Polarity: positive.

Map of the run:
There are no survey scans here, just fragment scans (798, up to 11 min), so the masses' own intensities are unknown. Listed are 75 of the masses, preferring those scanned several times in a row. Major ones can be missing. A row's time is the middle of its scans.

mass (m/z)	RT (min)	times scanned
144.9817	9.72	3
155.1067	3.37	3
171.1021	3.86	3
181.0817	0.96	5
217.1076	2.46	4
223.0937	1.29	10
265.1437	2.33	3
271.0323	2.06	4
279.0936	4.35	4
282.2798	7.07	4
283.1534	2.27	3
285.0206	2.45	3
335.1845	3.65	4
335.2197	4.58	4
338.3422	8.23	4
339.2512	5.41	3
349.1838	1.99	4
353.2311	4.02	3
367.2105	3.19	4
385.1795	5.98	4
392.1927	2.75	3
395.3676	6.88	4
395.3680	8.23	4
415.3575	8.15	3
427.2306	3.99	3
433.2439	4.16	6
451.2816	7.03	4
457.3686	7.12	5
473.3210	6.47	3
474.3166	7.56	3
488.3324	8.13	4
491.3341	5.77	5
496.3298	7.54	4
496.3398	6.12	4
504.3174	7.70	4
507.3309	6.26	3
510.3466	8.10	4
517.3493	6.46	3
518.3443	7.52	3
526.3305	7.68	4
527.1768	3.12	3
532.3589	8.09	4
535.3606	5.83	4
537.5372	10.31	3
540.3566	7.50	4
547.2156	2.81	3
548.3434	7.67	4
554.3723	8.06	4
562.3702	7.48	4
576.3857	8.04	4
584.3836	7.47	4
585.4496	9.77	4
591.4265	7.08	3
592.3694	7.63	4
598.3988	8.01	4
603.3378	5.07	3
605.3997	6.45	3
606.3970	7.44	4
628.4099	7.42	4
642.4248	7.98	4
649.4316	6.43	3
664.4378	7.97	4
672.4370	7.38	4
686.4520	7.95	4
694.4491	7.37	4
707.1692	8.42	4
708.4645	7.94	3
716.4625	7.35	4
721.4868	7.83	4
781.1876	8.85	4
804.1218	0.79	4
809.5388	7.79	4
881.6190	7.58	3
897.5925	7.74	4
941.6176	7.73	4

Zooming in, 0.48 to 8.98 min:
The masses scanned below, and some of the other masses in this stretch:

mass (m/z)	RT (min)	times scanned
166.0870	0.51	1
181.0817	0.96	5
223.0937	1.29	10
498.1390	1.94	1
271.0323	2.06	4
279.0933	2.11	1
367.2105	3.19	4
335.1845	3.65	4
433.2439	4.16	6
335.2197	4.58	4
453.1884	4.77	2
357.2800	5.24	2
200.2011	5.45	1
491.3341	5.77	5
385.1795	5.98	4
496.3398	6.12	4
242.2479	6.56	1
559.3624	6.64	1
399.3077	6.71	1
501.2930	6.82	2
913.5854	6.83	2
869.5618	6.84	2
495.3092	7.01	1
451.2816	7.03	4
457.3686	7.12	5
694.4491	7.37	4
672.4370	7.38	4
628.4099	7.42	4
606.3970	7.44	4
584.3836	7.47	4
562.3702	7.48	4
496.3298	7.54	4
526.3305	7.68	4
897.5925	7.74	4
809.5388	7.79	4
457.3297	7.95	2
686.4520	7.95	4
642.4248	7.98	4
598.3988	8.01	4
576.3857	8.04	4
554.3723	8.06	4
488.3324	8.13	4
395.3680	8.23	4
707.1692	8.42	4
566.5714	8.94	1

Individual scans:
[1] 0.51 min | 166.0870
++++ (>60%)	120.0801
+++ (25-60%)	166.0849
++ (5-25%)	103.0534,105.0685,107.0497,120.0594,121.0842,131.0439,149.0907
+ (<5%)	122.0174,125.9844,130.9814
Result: [M+H]+ of C9H11NO2, probably Phenylalanine, NC(Cc1ccccc1)C(=O)O. This scan alone may not settle the call. (p = 0.74).
Annotated peaks:
103.0534 C8H7+ loss of CH5NO2
107.0497 C7H7O+ loss of C2H5NO
120.0801 C8H10N+ phenylalanine immonium
166.0849 C9H12NO2+ (precursor)
Ranked candidates for C9H11NO2 [M+H]+:
Phenylalanine, NC(Cc1ccccc1)C(=O)O: 74%
not listed: 26%

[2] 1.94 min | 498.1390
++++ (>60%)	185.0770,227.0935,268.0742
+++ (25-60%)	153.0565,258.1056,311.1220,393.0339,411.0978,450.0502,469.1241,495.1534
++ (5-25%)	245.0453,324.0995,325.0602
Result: No annotation.

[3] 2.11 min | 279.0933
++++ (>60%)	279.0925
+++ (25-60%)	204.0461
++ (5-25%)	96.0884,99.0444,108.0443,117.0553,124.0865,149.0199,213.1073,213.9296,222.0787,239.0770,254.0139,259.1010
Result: Fragments with one fitting formula: 108.0443 C6H6NO+.

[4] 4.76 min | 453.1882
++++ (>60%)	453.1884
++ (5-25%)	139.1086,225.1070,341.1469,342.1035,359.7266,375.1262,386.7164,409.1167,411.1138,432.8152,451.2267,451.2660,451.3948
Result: Tentative composition C24H30NaO7+. Another ion of the same compound would help confirm this.

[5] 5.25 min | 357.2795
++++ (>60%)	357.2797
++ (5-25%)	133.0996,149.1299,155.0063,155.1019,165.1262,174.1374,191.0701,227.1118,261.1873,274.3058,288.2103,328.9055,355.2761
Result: Tentative composition C24H37O2+. This scan alone may not settle the call.

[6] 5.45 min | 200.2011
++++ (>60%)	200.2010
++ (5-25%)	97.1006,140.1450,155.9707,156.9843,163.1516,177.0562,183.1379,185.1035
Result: Tentative composition C12H26NO+.

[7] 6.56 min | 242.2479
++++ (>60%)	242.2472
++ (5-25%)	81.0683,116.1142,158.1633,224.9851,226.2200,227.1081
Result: Tentative composition C15H32NO+. This scan alone may not settle the call.

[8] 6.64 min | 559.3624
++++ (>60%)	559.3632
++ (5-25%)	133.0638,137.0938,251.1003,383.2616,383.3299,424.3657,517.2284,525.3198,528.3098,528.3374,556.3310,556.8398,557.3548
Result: Tentative composition C33H51O7+.

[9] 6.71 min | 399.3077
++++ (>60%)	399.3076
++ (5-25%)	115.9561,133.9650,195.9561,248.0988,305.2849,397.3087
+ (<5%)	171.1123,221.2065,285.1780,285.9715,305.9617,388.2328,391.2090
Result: Composition C21H44NaO5+; not identified further. Another ion of the same compound would help confirm this.

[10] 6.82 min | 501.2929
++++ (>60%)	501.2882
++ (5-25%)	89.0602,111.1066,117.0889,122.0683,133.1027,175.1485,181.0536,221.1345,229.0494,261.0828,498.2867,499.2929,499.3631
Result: Fragments with one fitting formula: 89.0602 C4H9O2+. Possible markers: 89.0602 (polyethylene glycol unit).

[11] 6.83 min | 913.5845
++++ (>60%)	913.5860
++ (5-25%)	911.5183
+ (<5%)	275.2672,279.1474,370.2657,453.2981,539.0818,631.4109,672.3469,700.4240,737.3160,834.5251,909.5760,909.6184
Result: Tentative composition C44H90KO16+. Another ion of the same compound would help confirm this.

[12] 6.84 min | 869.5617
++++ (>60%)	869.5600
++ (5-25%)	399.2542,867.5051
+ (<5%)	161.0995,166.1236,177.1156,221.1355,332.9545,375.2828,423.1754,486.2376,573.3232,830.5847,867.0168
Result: Tentative composition C42H86KO15+. Another ion of the same compound would help confirm this.

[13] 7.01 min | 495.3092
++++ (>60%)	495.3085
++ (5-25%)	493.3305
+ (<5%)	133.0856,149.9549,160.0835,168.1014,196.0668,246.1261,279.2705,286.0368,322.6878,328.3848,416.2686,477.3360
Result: Fragments with one fitting formula: 133.0856 C6H13O3+. Possible markers: 133.0856 (polyethylene glycol unit).

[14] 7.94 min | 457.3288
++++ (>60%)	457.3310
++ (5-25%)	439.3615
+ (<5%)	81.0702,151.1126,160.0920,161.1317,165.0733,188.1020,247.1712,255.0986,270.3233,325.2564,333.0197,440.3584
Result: Fragments with one fitting formula: 161.1317 C12H17+, 81.0702 C6H9+.

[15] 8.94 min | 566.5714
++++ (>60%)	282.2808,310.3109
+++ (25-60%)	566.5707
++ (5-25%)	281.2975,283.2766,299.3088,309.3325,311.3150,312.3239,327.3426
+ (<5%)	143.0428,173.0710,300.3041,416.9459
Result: Tentative composition C36H73N2O2+. The selected precursor is its M+1 isotope peak.

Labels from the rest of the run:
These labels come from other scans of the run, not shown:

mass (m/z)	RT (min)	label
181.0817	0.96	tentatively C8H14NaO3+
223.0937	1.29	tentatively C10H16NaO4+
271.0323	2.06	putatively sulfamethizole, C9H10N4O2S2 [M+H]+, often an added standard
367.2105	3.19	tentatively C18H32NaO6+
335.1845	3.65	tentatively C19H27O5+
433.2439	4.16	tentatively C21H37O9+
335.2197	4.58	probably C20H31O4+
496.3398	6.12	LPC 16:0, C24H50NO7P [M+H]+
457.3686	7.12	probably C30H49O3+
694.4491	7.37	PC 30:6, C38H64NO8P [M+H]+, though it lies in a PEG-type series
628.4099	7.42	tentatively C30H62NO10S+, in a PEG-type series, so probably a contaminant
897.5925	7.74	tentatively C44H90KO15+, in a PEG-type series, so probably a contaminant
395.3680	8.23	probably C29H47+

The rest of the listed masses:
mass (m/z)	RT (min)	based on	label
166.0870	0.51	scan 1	likely Phenylalanine, C9H11NO2 [M+H]+
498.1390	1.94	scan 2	unknown
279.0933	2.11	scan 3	unknown
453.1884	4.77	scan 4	tentatively C24H30NaO7+
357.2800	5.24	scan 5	tentatively C24H37O2+
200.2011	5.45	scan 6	tentatively C12H26NO+
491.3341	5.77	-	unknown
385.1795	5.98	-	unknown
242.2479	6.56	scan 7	tentatively C15H32NO+
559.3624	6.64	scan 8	tentatively C33H51O7+
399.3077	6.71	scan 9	probably C21H44NaO5+, in a PEG-type series, so probably a contaminant
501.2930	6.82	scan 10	unknown
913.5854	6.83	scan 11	tentatively C44H90KO16+, in a PEG-type series, so probably a contaminant
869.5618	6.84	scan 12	tentatively C42H86KO15+, in a PEG-type series, so probably a contaminant
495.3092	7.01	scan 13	unknown
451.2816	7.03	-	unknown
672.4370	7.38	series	likely an ethoxylated polymer, one of a series 44.026 Da apart in neutral mass
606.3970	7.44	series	likely an ethoxylated polymer, one of a series 44.026 Da apart in neutral mass
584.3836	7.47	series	likely an ethoxylated polymer, one of a series 44.026 Da apart in neutral mass
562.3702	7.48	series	likely an ethoxylated polymer, one of a series 44.026 Da apart in neutral mass
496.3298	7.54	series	likely an ethoxylated polymer, one of a series 44.026 Da apart in neutral mass
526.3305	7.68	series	likely an ethoxylated polymer, one of a series 44.026 Da apart in neutral mass
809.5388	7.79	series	likely an ethoxylated polymer, one of a series 44.026 Da apart in neutral mass
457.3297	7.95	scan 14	unknown
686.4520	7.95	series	likely an ethoxylated polymer, one of a series 44.026 Da apart in neutral mass
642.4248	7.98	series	likely an ethoxylated polymer, one of a series 44.026 Da apart in neutral mass
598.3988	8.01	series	likely an ethoxylated polymer, one of a series 44.026 Da apart in neutral mass
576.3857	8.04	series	likely an ethoxylated polymer, one of a series 44.026 Da apart in neutral mass
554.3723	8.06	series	likely an ethoxylated polymer, one of a series 44.026 Da apart in neutral mass
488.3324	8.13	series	likely an ethoxylated polymer, one of a series 44.026 Da apart in neutral mass
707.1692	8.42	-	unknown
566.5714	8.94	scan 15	perhaps an isotope peak of C36H73N2O2+